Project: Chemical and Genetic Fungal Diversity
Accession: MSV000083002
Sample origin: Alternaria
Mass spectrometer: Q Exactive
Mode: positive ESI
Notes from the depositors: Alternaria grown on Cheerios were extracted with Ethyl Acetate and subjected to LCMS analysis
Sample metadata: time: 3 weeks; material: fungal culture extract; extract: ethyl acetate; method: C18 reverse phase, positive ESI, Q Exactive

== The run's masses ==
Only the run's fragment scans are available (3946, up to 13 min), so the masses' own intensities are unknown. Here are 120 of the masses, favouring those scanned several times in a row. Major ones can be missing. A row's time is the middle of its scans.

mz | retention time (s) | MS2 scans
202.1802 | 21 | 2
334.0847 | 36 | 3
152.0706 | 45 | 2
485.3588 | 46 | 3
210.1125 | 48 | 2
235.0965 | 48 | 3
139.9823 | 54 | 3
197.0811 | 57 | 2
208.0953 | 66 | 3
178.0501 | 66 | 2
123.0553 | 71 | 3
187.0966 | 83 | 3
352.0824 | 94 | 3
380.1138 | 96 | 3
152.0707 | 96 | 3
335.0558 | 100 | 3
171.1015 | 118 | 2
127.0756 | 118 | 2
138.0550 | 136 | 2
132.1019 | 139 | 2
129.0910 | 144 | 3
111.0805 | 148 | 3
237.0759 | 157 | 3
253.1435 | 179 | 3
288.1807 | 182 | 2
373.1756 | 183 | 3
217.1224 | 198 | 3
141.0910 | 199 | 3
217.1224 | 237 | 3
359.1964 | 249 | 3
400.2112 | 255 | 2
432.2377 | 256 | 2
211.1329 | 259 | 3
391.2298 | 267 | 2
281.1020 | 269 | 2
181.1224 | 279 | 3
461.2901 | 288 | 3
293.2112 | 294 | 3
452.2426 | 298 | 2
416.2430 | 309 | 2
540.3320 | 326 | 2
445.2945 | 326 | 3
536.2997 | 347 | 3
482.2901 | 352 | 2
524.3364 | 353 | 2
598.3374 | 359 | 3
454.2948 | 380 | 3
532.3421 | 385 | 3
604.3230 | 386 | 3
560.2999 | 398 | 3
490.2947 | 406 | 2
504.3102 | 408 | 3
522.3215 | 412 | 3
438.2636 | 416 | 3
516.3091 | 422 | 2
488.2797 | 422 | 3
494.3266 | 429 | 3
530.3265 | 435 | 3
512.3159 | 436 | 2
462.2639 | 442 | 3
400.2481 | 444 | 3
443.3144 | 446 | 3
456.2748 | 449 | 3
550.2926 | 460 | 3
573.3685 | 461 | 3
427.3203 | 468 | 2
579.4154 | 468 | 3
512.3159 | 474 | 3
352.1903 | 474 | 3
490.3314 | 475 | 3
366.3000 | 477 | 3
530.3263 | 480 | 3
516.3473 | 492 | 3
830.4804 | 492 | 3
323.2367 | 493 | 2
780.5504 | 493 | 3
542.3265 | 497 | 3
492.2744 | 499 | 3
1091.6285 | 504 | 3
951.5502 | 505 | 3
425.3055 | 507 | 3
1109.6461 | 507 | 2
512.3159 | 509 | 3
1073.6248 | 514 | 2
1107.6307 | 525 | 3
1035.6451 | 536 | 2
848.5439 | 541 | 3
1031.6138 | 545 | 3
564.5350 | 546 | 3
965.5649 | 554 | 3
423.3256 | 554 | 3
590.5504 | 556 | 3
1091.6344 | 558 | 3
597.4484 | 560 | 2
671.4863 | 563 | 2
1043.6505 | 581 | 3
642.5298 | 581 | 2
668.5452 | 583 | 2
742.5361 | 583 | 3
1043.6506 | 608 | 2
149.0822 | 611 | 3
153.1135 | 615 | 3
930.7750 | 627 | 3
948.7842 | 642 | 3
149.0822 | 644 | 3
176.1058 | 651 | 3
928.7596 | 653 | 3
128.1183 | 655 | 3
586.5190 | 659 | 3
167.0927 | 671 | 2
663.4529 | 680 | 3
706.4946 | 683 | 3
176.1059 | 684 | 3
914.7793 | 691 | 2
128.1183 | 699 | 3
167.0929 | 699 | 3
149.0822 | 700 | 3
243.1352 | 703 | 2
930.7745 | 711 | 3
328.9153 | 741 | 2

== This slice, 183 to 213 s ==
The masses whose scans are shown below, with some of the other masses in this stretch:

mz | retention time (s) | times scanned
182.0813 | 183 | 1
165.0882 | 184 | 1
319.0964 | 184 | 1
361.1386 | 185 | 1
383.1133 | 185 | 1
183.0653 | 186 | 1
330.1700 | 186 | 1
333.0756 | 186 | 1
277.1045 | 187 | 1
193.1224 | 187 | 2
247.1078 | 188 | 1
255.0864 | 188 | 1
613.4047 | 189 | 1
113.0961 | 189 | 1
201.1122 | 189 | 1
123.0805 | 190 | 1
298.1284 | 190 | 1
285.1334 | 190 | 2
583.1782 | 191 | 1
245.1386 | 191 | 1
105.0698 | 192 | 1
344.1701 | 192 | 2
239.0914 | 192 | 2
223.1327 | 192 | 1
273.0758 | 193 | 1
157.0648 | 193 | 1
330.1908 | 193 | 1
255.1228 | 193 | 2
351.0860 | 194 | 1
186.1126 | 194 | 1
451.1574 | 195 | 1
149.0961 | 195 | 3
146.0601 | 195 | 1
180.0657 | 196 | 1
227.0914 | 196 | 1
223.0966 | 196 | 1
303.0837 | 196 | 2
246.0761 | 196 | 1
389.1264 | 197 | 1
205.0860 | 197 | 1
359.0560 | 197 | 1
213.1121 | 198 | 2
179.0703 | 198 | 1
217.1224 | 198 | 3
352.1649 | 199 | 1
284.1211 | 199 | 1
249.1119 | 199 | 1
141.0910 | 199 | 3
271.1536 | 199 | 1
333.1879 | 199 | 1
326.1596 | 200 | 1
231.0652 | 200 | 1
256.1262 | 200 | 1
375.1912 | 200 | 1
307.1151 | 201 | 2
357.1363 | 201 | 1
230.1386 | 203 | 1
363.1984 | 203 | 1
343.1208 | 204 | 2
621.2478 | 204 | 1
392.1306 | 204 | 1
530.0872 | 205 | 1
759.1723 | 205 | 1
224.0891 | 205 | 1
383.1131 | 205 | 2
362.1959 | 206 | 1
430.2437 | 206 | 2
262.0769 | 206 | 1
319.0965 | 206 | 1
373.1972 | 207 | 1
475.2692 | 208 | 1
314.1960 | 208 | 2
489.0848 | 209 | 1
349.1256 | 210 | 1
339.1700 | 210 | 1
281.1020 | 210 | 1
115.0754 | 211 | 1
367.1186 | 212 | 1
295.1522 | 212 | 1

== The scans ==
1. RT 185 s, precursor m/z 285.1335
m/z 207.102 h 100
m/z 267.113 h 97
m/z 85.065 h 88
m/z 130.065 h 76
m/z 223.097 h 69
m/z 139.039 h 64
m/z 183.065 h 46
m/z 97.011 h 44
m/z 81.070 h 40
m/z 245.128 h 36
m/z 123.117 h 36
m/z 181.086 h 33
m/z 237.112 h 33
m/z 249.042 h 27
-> By mass alone: 139.039 C7H7O3+, 130.065 C9H8N+, 123.117 C9H15+, 85.065 C5H9O+, 81.070 C6H9+.

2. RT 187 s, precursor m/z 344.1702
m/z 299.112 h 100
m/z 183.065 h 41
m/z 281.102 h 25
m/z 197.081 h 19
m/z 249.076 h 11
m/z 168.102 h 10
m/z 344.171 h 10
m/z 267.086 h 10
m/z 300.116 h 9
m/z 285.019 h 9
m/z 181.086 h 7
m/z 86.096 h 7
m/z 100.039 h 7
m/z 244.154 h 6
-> Best ion formula, uncertain: C16H26NO7+. (p = 0.62).
Fragment ions: 168.102: C9H14NO2+; 181.086: C10H13O3+; 183.065: C9H11O4+; 197.081: C10H13O4+; 244.154: C12H22NO4+; 249.076: C13H13O5+; 267.086: C13H15O6+; 281.102: C14H17O6+; 299.112: C14H19O7+ loss of C2H7N; 344.171: C16H26NO7+ precursor

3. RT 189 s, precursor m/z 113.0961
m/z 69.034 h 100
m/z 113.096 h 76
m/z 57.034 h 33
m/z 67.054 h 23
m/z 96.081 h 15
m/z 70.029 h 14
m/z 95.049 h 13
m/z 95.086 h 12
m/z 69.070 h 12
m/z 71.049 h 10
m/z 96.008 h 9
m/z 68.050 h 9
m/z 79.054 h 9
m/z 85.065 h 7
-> Ion formula C7H13O+; adduct and structure open. (p = 0.99).
Fragment ions: 57.034: C3H5O+ loss of C4H8; 67.054: C5H7+ loss of C2H6O; 69.034: C4H5O+ loss of C3H8; 69.070: C5H9+ loss of C2H4O; 71.049: C4H7O+ loss of C3H6; 79.054: C6H7+; 85.065: C5H9O+ loss of C2H4; 95.086: C7H11+ loss of H2O; 113.096: C7H13O+ precursor

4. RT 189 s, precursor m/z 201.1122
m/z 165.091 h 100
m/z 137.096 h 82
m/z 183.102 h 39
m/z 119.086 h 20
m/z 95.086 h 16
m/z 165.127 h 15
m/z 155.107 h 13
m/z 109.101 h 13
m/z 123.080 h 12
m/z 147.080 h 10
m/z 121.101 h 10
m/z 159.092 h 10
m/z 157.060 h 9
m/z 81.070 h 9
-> Ion formula C10H17O4+; adduct and structure open. (p = 1.00).
Fragment ions: 81.070: C6H9+; 95.086: C7H11+; 109.101: C8H13+ loss of C2H4O4; 119.086: C9H11+; 123.080: C8H11O+ loss of C2H6O3; 137.096: C9H13O+ loss of CH2O2 + H2O; 147.080: C10H11O+ loss of 3 H2O; 155.107: C9H15O2+ loss of CH2O2; 165.091: C10H13O2+ loss of 2 H2O; 183.102: C10H15O3+ loss of H2O

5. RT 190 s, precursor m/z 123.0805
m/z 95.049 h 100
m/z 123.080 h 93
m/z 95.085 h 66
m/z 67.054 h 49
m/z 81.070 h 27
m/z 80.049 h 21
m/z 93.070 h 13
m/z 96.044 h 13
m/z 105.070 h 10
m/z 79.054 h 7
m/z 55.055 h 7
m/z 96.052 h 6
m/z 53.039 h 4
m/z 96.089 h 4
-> Ion formula C8H11O+; adduct and structure open. (p = 1.00).
Fragment ions: 53.039: C4H5+ loss of C4H6O; 55.055: C4H7+ loss of C4H4O; 67.054: C5H7+ loss of C3H4O; 79.054: C6H7+ loss of C2H4O; 81.070: C6H9+ loss of C2H2O; 93.070: C7H9+ loss of CH2O; 95.049: C6H7O+ loss of C2H4; 95.085: C7H11+ loss of CO; 105.070: C8H9+ loss of H2O; 123.080: C8H11O+ precursor

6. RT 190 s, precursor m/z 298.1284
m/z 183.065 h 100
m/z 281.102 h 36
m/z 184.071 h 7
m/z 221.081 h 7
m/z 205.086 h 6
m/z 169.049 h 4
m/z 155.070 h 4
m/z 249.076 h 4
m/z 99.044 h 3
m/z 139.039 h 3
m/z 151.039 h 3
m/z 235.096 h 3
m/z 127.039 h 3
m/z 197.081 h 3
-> C14H20NO6+; most likely C14H16O6 as [M+NH4]+. No structure assigned. (p = 0.98).
Possible structures for C14H16O6 [M+NH4]+ (probability): COc1cc(C(C)(O)C2OC(=O)C=C2C)oc(=O)c1C (in silico), p=0.08; COC1=CC(=O)OC2(C)C1C1C(OC)=CC(=O)OC12C, p=0.06; not listed, p=0.86
Fragment ions: 169.049: C8H9O4+; 183.065: C9H11O4+; 205.086: C12H13O3+ loss of C2H7NO3; 221.081: C12H13O4+ loss of C2H7NO2; 281.102: C14H17O6+ loss of NH3

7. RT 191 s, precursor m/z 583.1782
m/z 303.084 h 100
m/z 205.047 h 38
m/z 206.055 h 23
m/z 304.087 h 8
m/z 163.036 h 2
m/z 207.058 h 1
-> Comes out with scan 6, and the two masses fit one molecule, C14H16O6, as [M+NH4]+ there and [2M+Na]+ here. The ion is then C28H32NaO12+.
Fragment ions: 205.047: C9H10NaO4+; 206.055: C9H11NaO4+•; 303.084: C14H16NaO6+

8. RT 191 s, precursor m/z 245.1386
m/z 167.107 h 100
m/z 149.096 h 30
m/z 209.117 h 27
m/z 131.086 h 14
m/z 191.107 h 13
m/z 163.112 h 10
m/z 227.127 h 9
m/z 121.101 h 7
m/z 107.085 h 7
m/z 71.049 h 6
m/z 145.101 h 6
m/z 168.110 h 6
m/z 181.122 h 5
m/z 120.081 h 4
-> Ion formula C12H21O5+; adduct and structure open. (p = 1.00).
Fragment ions: 71.049: C4H7O+; 107.085: C8H11+; 131.086: C10H11+; 145.101: C11H13+; 149.096: C10H13O+; 163.112: C11H15O+; 167.107: C10H15O2+ loss of C2H6O3; 181.122: C11H17O2+ loss of CH2O2 + H2O; 191.107: C12H15O2+ loss of 3 H2O; 209.117: C12H17O3+ loss of 2 H2O; 227.127: C12H19O4+ loss of H2O

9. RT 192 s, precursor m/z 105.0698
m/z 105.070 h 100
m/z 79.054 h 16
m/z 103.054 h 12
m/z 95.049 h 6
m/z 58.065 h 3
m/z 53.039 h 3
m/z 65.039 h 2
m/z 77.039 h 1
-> Ion formula C8H9+; adduct and structure open. (p = 1.00).
Fragment ions: 53.039: C4H5+ loss of C4H4; 65.039: C5H5+ loss of C3H4; 77.039: C6H5+ loss of C2H4; 79.054: C6H7+ loss of C2H2; 105.070: C8H9+ precursor

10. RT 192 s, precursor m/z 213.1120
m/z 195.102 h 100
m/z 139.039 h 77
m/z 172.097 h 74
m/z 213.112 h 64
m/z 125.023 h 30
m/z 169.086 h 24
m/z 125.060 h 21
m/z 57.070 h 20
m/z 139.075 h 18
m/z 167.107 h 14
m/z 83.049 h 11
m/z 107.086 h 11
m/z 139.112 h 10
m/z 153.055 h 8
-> C11H17O4+; most likely C11H16O4 as [M+H]+. No structure assigned. (p = 0.98).
Fragment ions: 57.070: C4H9+; 83.049: C5H7O+; 107.086: C8H11+; 125.023: C6H5O3+ loss of C5H12O; 125.060: C7H9O2+ loss of C4H8O2; 139.039: C7H7O3+ loss of C4H10O; 139.075: C8H11O2+ loss of C3H6O2; 139.112: C9H15O+ loss of C2H2O3; 153.055: C8H9O3+ loss of C3H8O; 167.107: C10H15O2+ loss of CH2O2; 169.086: C9H13O3+ loss of C2H4O; 195.102: C11H15O3+ loss of H2O; 213.112: C11H17O4+ precursor

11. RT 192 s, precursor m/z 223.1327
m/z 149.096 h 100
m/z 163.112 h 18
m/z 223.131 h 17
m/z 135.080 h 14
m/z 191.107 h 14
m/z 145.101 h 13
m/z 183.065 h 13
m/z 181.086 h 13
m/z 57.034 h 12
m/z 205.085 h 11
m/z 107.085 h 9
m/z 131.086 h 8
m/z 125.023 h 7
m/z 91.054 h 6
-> Ion formula C13H19O3+; adduct and structure open. (p = 1.00).
Fragment ions: 57.034: C3H5O+; 91.054: C7H7+; 107.085: C8H11+; 125.023: C6H5O3+ loss of C7H14; 131.086: C10H11+ loss of C3H8O3; 135.080: C9H11O+ loss of C4H8O2; 145.101: C11H13+ loss of C2H6O3; 149.096: C10H13O+ loss of C3H6O2; 163.112: C11H15O+ loss of C2H4O2; 181.086: C10H13O3+ loss of C3H6; 191.107: C12H15O2+ loss of CH4O; 223.131: C13H19O3+ precursor

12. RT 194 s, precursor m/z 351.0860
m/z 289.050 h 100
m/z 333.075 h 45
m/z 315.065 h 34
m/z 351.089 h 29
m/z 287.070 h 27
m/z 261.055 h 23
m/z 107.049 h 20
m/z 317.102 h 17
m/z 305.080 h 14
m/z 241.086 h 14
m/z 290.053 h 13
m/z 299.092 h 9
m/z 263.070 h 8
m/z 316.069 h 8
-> Ion formula C20H15O6+; adduct and structure open. (p = 0.99).
Possible structures for C20H14O6 [M+H]+ (probability): Alteichin, O=C1CC(O)C2c3c(ccc(O)c31)-c1ccc(O)c3c1C2(O)C=CC3=O, p=0.14; Stemphyltoxin II, O=C1CCC2(O)c3c(ccc(O)c31)-c1ccc(O)c3c1C2C1OC1C3=O, p=0.08; Altertoxin V, O=C1CC(O)C2c3c(ccc(O)c31)-c1ccc(O)c3c1C2C1OC1C3=O, p=0.05; O=C1C=Cc2c3c4c(c(O)ccc4c4ccc(O)c1c24)C(O)C(O)C3O, p=0.03; not listed, p=0.70
Fragment ions: 107.049: C7H7O+; 261.055: C17H9O3+ loss of C3H6O3; 263.070: C17H11O3+ loss of C3H4O3; 287.070: C19H11O3+ loss of CH2O2 + H2O; 305.080: C19H13O4+ loss of CH2O2; 315.065: C20H11O4+ loss of 2 H2O; 333.075: C20H13O5+ loss of H2O; 351.089: C20H15O6+ precursor

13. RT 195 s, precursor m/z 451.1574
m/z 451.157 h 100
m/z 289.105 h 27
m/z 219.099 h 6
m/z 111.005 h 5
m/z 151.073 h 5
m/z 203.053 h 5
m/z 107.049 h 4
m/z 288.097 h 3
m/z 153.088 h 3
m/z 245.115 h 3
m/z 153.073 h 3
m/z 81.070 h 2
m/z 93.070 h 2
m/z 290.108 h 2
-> C20H28NaO10+; most likely C20H28O10 as [M+Na]+. No structure assigned. (p = 0.97).
Fragment ions: 81.070: C6H9+; 93.070: C7H9+; 107.049: C7H7O+; 111.005: C3H4NaO3+; 151.073: C7H12NaO2+; 153.088: C7H14NaO2+; 203.053: C6H12NaO6+; 219.099: C11H16NaO3+; 245.115: C13H18NaO3+; 288.097: C14H17NaO5+•; 289.105: C14H18NaO5+; 451.157: C20H28NaO10+ precursor

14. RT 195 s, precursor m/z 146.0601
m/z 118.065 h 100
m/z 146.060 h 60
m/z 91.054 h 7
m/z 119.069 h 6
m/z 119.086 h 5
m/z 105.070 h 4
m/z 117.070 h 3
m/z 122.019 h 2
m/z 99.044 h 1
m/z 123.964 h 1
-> Ion formula C9H8NO+; adduct and structure open. (p = 1.00).
Fragment ions: 91.054: C7H7+ loss of C2HNO; 118.065: C8H8N+ loss of CO; 146.060: C9H8NO+ precursor

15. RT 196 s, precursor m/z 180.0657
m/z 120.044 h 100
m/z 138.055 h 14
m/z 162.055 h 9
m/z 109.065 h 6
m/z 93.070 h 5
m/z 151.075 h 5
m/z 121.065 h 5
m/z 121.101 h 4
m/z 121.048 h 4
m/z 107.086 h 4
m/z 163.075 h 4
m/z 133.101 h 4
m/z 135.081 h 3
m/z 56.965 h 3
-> C9H10NO3+; most likely C9H9NO3 as [M+H]+. No structure assigned. (p = 0.97).
Possible structures for C9H9NO3 [M+H]+ (probability): N-Acetylanthranilic acid, CC(=O)Nc1ccccc1C(=O)O, p=0.52; 1-(3-hydroxy-3H-2,1-benzoxazol-1-yl)ethanone, CC(=O)N1OC(O)c2ccccc21, p=0.07; not listed, p=0.41
Fragment ions: 93.070: C7H9+ loss of C2HNO3; 109.065: C7H9O+ loss of C2HNO2; 120.044: C7H6NO+ loss of C2H4O2; 121.065: C8H9O+ loss of CHNO2; 138.055: C7H8NO2+ loss of C2H2O; 162.055: C9H8NO2+ loss of H2O

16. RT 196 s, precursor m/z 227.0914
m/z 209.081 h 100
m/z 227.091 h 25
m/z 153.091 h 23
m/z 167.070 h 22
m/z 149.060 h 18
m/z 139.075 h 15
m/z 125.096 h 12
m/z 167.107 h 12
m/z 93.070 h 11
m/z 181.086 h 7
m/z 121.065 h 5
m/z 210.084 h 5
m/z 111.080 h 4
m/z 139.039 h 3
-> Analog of 3-(4-methoxy-6-oxopyran-2-yl)butanoic acid (COc1cc(C(C)CC(=O)O)oc(=O)c1); mass difference +14.0157, +CH2. So [M+H]+ of C11H14O5. The scaffold is a hypothesis.
Fragment ions: 93.070: C7H9+; 111.080: C7H11O+; 121.065: C8H9O+; 125.096: C8H13O+; 139.039: C7H7O3+ loss of C4H8O2; 139.075: C8H11O2+ loss of C3H4O3; 149.060: C9H9O2+ loss of C2H6O3; 153.091: C9H13O2+ loss of C2H2O3; 167.070: C9H11O3+ loss of C2H4O2; 181.086: C10H13O3+ loss of CH2O2; 209.081: C11H13O4+ loss of H2O; 227.091: C11H15O5+ precursor

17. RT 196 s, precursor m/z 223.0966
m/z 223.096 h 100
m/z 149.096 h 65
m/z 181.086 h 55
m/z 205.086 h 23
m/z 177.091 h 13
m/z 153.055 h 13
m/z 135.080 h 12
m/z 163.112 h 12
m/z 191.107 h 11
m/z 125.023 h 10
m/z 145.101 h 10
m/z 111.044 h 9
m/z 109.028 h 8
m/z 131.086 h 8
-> Ion formula C12H15O4+; adduct and structure open. (p = 1.00).
Fragment ions: 109.028: C6H5O2+; 111.044: C6H7O2+; 125.023: C6H5O3+ loss of C6H10O; 131.086: C10H11+ loss of C2H4O4; 135.080: C9H11O+ loss of C3H4O3; 145.101: C11H13+ loss of CH2O4; 149.096: C10H13O+ loss of C2H2O3; 153.055: C8H9O3+ loss of C4H6O; 177.091: C11H13O2+ loss of CH2O2; 181.086: C10H13O3+ loss of C2H2O; 205.086: C12H13O3+ loss of H2O; 223.096: C12H15O4+ precursor

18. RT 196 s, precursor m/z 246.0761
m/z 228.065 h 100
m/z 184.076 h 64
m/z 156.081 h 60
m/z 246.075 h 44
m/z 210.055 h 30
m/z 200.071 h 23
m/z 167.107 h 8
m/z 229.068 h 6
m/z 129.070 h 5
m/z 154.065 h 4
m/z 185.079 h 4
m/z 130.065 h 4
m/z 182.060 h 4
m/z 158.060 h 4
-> Formula C13H11NO4 ([M+H]+), rings plus double bonds: 9. No structure assigned.
Fragment ions: 129.070: C10H9+; 130.065: C9H8N+; 154.065: C11H8N+ loss of C2H4O4; 156.081: C11H10N+ loss of C2H2O4; 182.060: C12H8NO+ loss of CH2O2 + H2O; 184.076: C12H10NO+ loss of CH2O3; 200.071: C12H10NO2+ loss of CH2O2; 210.055: C13H8NO2+ loss of 2 H2O; 228.065: C13H10NO3+ loss of H2O; 246.075: C13H12NO4+ precursor

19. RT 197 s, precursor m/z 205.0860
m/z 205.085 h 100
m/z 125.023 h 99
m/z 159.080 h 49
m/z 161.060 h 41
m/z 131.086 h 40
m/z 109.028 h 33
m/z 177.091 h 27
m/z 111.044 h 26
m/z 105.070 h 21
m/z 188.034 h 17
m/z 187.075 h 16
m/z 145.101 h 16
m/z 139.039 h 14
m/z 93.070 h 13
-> Ion formula C12H13O3+; adduct and structure open. (p = 1.00).
Fragment ions: 93.070: C7H9+; 105.070: C8H9+; 109.028: C6H5O2+ loss of C6H8O; 111.044: C6H7O2+ loss of C6H6O; 125.023: C6H5O3+ loss of C6H8; 131.086: C10H11+ loss of C2H2O3; 139.039: C7H7O3+ loss of C5H6; 159.080: C11H11O+ loss of CH2O2; 161.060: C10H9O2+ loss of C2H4O; 177.091: C11H13O2+ loss of CO; 187.075: C12H11O2+ loss of H2O; 205.085: C12H13O3+ precursor

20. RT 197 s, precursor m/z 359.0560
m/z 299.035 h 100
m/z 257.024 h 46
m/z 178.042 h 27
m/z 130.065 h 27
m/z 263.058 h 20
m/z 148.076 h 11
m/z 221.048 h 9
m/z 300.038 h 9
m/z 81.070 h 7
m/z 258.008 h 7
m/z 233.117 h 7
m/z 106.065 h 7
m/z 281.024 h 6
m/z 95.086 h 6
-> C15H17Cl2N2O4+; most likely C15H16Cl2N2O4 as [M+H]+. No structure assigned. (p = 0.92).
Fragment ions: 81.070: C6H9+; 95.086: C7H11+; 106.065: C7H8N+; 130.065: C9H8N+; 148.076: C9H10NO+; 178.042: C10H9ClN+; 221.048: C11H10ClN2O+; 233.117: C14H17O3+; 257.024: C11H11Cl2N2O+; 258.008: C11H10Cl2NO2+; 263.058: C13H12ClN2O2+ loss of C2H5ClO2; 281.024: C13H11Cl2N2O+ loss of C2H6O3; 299.035: C13H13Cl2N2O2+ loss of C2H4O2

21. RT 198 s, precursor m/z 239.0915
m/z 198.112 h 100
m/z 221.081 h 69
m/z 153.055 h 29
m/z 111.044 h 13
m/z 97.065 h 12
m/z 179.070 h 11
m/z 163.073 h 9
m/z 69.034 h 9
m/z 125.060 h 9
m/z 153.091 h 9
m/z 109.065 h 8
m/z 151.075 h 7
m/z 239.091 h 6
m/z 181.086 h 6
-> C12H15O5+; most likely C12H14O5 as [M+H]+. No structure assigned. (p = 0.95).
Possible structures for C12H14O5 [M+H]+ (probability): Radicinol, CC=Cc1cc2c(c(=O)o1)C(O)C(O)C(C)O2, p=0.20; CC=Cc1cc2c(c(=O)o1)C(O)C(C(C)O)O2, p=0.13; not listed, p=0.67
Fragment ions: 69.034: C4H5O+; 97.065: C6H9O+; 109.065: C7H9O+; 111.044: C6H7O2+; 125.060: C7H9O2+; 151.075: C9H11O2+ loss of C3H4O3; 153.055: C8H9O3+ loss of C4H6O2; 153.091: C9H13O2+ loss of C3H2O3; 179.070: C10H11O3+ loss of C2H4O2; 181.086: C10H13O3+ loss of C2H2O2; 221.081: C12H13O4+ loss of H2O; 239.091: C12H15O5+ precursor

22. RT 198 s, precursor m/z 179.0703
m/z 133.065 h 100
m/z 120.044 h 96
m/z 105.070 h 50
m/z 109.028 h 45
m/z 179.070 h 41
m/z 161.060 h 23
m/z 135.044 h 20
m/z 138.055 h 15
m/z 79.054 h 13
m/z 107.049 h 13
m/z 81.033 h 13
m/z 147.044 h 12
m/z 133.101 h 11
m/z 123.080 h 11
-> Ion formula C10H11O3+; adduct and structure open. (p = 1.00).
Fragment ions: 79.054: C6H7+; 81.033: C5H5O+ loss of C5H6O2; 105.070: C8H9+ loss of C2H2O3; 107.049: C7H7O+ loss of C3H4O2; 109.028: C6H5O2+ loss of C4H6O; 123.080: C8H11O+ loss of C2O2; 133.065: C9H9O+ loss of CH2O2; 135.044: C8H7O2+ loss of C2H4O; 147.044: C9H7O2+ loss of CH4O; 161.060: C10H9O2+ loss of H2O; 179.070: C10H11O3+ precursor

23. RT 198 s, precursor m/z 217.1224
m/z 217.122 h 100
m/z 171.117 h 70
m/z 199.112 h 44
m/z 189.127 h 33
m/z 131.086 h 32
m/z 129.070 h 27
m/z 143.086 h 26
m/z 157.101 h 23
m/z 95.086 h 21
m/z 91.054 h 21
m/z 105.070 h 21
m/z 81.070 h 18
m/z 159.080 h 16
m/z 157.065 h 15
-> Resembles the [M+H-H2O]+ spectrum of parthenolide (C=C1C(=O)OC2C1CCC(C)=CCCC1(C)OC21, m/z 231.1380); the precursor differs by -CH2. That gives C14H17O2+. The formula is firmer than the structure.
Fragment ions: 81.070: C6H9+; 91.054: C7H7+; 95.086: C7H11+; 105.070: C8H9+; 129.070: C10H9+ loss of C4H8O2; 131.086: C10H11+ loss of C4H6O2; 143.086: C11H11+ loss of C3H6O2; 157.065: C11H9O+ loss of C3H8O; 157.101: C12H13+ loss of C2H4O2; 159.080: C11H11O+ loss of C3H6O; 171.117: C13H15+ loss of CH2O2; 189.127: C13H17O+ loss of CO; 199.112: C14H15O+ loss of H2O; 217.122: C14H17O2+ precursor

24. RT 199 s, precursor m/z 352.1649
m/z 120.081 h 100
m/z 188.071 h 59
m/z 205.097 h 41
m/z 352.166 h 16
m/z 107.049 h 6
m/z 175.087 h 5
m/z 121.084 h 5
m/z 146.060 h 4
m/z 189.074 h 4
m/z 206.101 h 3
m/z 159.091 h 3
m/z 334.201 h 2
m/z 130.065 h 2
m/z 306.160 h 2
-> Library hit: H-phe-trp-oh; C20H21N3O3; [M+H]+; NC(Cc1ccccc1)C(=O)NC(Cc1c[nH]c2ccccc12)C(=O)O. Stereochemistry is not determined. Compound class: Organic acids and derivatives > Carboxylic acids and derivatives.
Fragment ions: 120.081: C8H10N+ phenylalanine immonium; 130.065: C9H8N+ indolylmethyl (quinolinium); 146.060: C9H8NO+; 159.091: C10H11N2+ tryptophan immonium; 175.087: C10H11N2O+; 188.071: C11H10NO2+ (piece *C(Cc1c[nH]c2ccccc12)C(=O)O); 205.097: C11H13N2O2+ (piece *NC(Cc1c[nH]c2ccccc12)C(=O)O); 306.160: C19H20N3O+ loss of CH2O2; 352.166: C20H22N3O3+ precursor

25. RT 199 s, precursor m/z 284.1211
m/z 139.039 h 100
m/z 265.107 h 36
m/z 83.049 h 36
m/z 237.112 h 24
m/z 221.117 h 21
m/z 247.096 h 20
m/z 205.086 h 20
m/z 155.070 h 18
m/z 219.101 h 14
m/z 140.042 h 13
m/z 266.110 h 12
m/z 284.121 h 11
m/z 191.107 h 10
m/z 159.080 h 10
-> By mass alone: 155.070 C8H11O3+, 83.049 C5H7O+.

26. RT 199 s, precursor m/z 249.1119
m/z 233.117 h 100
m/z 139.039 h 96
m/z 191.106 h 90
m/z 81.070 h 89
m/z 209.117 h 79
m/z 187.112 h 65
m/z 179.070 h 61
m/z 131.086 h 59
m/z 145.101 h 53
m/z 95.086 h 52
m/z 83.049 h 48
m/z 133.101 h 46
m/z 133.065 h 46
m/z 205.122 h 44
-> Ion formula C14H17O4+; adduct and structure open. (p = 0.93).
Fragment ions: 81.070: C6H9+; 83.049: C5H7O+; 95.086: C7H11+; 131.086: C10H11+; 133.065: C9H9O+; 139.039: C7H7O3+; 145.101: C11H13+; 179.070: C10H11O3+ loss of C4H6O; 187.112: C13H15O+ loss of CH2O3; 191.106: C12H15O2+ loss of C2H2O2; 205.122: C13H17O2+ loss of CO2

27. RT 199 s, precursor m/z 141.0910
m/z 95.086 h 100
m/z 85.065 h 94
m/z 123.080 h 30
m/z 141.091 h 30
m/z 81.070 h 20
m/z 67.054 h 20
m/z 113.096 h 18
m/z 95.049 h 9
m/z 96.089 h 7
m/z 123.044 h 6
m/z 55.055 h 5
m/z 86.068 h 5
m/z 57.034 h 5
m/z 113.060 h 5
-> C8H13O2+; most likely C8H12O2 as [M+H]+. No structure assigned. (p = 0.75).
Fragment ions: 55.055: C4H7+ loss of C4H6O2; 57.034: C3H5O+ loss of C5H8O; 67.054: C5H7+ loss of C3H6O2; 81.070: C6H9+ loss of C2H4O2; 85.065: C5H9O+ loss of C3H4O; 95.049: C6H7O+ loss of C2H6O; 95.086: C7H11+ loss of CH2O2; 113.060: C6H9O2+ loss of C2H4; 113.096: C7H13O+ loss of CO; 123.080: C8H11O+ loss of H2O; 141.091: C8H13O2+ precursor

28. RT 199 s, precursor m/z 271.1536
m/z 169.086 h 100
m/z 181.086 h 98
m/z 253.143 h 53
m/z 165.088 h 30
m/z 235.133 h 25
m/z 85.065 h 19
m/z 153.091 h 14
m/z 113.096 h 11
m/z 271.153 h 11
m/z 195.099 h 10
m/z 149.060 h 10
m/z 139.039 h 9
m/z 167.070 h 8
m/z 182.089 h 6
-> Ion formula C14H23O5+; adduct and structure open. (p = 1.00).
Fragment ions: 85.065: C5H9O+; 113.096: C7H13O+; 139.039: C7H7O3+; 149.060: C9H9O2+; 153.091: C9H13O2+; 167.070: C9H11O3+; 169.086: C9H13O3+; 181.086: C10H13O3+ loss of C4H10O2; 235.133: C14H19O3+ loss of 2 H2O; 253.143: C14H21O4+ loss of H2O; 271.153: C14H23O5+ precursor

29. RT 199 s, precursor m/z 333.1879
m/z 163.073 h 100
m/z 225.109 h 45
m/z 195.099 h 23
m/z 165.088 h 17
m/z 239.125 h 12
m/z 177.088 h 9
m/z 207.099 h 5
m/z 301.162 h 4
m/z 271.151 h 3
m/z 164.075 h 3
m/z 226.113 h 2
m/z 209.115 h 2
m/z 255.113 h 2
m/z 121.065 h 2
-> C12H25N6O5+; most likely C12H24N6O5 as [M+H]+. No structure assigned. (p = 0.98).
Possible structures for C12H24N6O5 [M+H]+ (probability): COCN(COC)c1nc(NCO)nc(N(COC)COC)n1, p=0.47; COCNc1nc(N(CO)COC)nc(N(COC)COC)n1, p=0.30; not listed, p=0.23
Fragment ions: 163.073: C6H7N6+; 165.088: C6H9N6+; 177.088: C7H9N6+; 239.125: C9H15N6O2+

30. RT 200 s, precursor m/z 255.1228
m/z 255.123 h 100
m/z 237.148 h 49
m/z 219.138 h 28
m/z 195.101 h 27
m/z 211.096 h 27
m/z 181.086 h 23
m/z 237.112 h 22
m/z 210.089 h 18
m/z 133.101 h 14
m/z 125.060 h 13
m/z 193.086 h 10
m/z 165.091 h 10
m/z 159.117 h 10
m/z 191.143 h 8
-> C13H19O5+; most likely C13H18O5 as [M+H]+. No structure assigned. (p = 0.91).
Fragment ions: 125.060: C7H9O2+; 159.117: C12H15+ loss of CH4O5; 165.091: C10H13O2+ loss of C3H6O3; 181.086: C10H13O3+ loss of C3H6O2; 193.086: C11H13O3+ loss of C2H6O2; 195.101: C11H15O3+ loss of C2H4O2; 210.089: C11H14O4+•; 211.096: C11H15O4+ loss of C2H4O; 237.112: C13H17O4+ loss of H2O; 255.123: C13H19O5+ precursor

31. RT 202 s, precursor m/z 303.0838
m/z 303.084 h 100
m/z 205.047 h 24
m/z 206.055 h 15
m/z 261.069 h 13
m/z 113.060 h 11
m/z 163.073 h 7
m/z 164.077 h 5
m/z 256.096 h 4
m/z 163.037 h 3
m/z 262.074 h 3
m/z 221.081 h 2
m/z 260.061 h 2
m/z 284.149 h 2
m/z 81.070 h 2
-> C14H16NaO6+; most likely C14H16O6 as [M+Na]+. No structure assigned. (p = 0.94).
Fragment ions: 81.070: C6H9+; 113.060: C6H9O2+; 163.037: C7H8NaO3+; 163.073: C8H12NaO2+; 205.047: C9H10NaO4+ loss of C5H6O2; 206.055: C9H11NaO4+•; 221.081: C12H13O4+ loss of C2H3NaO2; 303.084: C14H16NaO6+ precursor

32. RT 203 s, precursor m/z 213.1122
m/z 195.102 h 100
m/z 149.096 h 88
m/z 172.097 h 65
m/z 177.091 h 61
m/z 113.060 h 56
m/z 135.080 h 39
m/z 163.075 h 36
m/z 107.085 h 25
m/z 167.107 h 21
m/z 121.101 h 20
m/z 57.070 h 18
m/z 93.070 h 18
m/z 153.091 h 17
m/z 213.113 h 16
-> C11H17O4+; most likely C11H16O4 as [M+H]+. No structure assigned. (p = 0.93).
Fragment ions: 57.070: C4H9+; 93.070: C7H9+; 107.085: C8H11+; 113.060: C6H9O2+; 135.080: C9H11O+ loss of C2H6O3; 149.096: C10H13O+ loss of CH2O2 + H2O; 153.091: C9H13O2+ loss of C2H4O2; 163.075: C10H11O2+; 167.107: C10H15O2+ loss of CH2O2; 177.091: C11H13O2+ loss of 2 H2O; 195.102: C11H15O3+ loss of H2O; 213.113: C11H17O4+ precursor

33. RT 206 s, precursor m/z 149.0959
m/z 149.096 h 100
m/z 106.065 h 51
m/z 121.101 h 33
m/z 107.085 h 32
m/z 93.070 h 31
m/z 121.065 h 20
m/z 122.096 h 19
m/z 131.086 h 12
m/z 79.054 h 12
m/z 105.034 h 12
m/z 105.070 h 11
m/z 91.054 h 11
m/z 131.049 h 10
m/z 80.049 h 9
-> Ion formula C10H13O+; adduct and structure open. (p = 1.00).
Fragment ions: 79.054: C6H7+ loss of C4H6O; 91.054: C7H7+ loss of C3H6O; 93.070: C7H9+ loss of C3H4O; 105.034: C7H5O+ loss of C3H8; 105.070: C8H9+ loss of C2H4O; 107.085: C8H11+ loss of C2H2O; 121.065: C8H9O+ loss of C2H4; 131.086: C10H11+ loss of H2O; 149.096: C10H13O+ precursor

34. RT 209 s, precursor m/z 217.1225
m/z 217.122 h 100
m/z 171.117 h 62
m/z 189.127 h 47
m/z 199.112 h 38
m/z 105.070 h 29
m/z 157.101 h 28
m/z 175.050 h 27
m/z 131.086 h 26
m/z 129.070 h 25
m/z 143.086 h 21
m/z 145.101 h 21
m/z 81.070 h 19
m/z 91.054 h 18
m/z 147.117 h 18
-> Ion formula C14H17O2+; adduct and structure open. (p = 1.00).
Fragment ions: 81.070: C6H9+; 91.054: C7H7+; 105.070: C8H9+; 129.070: C10H9+ loss of C4H8O2; 131.086: C10H11+ loss of C4H6O2; 143.086: C11H11+ loss of C3H6O2; 145.101: C11H13+ loss of C3H4O2; 157.101: C12H13+ loss of C2H4O2; 171.117: C13H15+ loss of CH2O2; 189.127: C13H17O+ loss of CO; 199.112: C14H15O+ loss of H2O; 217.122: C14H17O2+ precursor

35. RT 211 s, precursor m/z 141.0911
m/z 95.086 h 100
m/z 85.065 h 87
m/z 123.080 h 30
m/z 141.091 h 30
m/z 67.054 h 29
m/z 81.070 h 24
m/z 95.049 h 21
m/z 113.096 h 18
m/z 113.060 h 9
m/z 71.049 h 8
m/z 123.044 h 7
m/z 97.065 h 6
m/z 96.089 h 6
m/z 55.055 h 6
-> C8H13O2+; most likely C8H12O2 as [M+H]+. No structure assigned. (p = 0.75).
Fragment ions: 55.055: C4H7+ loss of C4H6O2; 67.054: C5H7+ loss of C3H6O2; 71.049: C4H7O+ loss of C4H6O; 81.070: C6H9+ loss of C2H4O2; 85.065: C5H9O+ loss of C3H4O; 95.049: C6H7O+ loss of C2H6O; 95.086: C7H11+ loss of CH2O2; 97.065: C6H9O+ loss of C2H4O; 113.060: C6H9O2+ loss of C2H4; 113.096: C7H13O+ loss of CO; 123.080: C8H11O+ loss of H2O; 141.091: C8H13O2+ precursor

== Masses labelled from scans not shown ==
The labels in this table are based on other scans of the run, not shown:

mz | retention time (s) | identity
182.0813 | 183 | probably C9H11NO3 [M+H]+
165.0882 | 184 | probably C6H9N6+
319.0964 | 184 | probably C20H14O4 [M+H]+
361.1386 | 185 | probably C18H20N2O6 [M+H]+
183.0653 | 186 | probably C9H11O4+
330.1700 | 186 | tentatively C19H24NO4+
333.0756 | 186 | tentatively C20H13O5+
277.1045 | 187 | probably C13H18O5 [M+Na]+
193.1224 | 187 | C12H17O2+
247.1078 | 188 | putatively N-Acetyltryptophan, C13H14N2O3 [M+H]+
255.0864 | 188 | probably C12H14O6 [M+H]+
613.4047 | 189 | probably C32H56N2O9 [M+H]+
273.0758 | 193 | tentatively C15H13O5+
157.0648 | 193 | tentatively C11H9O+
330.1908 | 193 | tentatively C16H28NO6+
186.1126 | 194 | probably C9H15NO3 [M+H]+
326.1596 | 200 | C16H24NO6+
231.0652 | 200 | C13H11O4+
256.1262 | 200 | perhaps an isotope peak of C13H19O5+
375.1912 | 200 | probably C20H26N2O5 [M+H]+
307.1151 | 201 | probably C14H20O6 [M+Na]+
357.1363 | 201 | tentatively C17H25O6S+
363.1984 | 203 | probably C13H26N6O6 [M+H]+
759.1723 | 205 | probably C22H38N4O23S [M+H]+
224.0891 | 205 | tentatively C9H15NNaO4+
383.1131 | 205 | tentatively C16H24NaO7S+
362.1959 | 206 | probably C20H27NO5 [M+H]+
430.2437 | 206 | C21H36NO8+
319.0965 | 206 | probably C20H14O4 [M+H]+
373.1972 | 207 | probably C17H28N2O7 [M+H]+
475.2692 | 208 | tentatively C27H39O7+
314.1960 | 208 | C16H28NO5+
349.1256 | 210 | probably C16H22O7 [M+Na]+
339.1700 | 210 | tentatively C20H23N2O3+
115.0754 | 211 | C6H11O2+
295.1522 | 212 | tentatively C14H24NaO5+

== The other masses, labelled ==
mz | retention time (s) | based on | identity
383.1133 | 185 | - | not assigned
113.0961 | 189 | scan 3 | C7H13O+
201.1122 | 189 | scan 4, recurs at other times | C10H17O4+ (perhaps background, or a peak's tail)
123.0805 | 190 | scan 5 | C8H11O+
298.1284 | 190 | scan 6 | probably C14H16O6 [M+NH4]+
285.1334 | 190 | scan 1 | not assigned
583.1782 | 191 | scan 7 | C28H32NaO12+
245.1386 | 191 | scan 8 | C12H21O5+
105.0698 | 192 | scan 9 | C8H9+
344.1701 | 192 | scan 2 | tentatively C16H26NO7+
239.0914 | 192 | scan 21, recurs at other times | probably C12H14O5 [M+H]+ (perhaps background, or a peak's tail)
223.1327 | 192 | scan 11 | C13H19O3+
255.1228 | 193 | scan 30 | probably C13H18O5 [M+H]+
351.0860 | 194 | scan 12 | C20H15O6+
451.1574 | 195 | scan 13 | probably C20H28O10 [M+Na]+
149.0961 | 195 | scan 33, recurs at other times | C10H13O+ (perhaps background, or a peak's tail)
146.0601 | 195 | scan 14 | C9H8NO+
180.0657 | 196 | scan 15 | probably C9H9NO3 [M+H]+
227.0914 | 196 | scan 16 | probably C11H14O5 [M+H]+
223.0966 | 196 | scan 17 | C12H15O4+
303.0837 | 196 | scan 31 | probably C14H16O6 [M+Na]+
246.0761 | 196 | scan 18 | probably C13H11NO4 [M+H]+
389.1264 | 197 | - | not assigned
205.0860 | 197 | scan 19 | C12H13O3+
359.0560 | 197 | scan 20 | probably C15H16Cl2N2O4 [M+H]+
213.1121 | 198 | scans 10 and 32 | probably C11H16O4 [M+H]+
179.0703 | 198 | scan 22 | C10H11O3+
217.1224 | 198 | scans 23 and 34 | C14H17O2+
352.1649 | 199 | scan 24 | putatively H-phe-trp-oh, C20H21N3O3 [M+H]+
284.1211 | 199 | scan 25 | not assigned
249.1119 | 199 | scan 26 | C14H17O4+
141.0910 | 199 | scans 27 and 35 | probably C8H12O2 [M+H]+
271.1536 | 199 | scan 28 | C14H23O5+
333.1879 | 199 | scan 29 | probably C12H24N6O5 [M+H]+
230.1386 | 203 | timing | probably [M+NH4]+ of the molecule that gives 213.1121 (C11H16O4)
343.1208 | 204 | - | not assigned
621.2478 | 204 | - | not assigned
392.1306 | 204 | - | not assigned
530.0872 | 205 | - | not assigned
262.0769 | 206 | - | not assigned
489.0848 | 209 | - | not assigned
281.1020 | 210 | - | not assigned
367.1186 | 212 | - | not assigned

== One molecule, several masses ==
- At 198 s, 2 masses probably come from one molecule, C11H16O4: 213.1121 [M+H]+ and 230.1386 [M+NH4]+.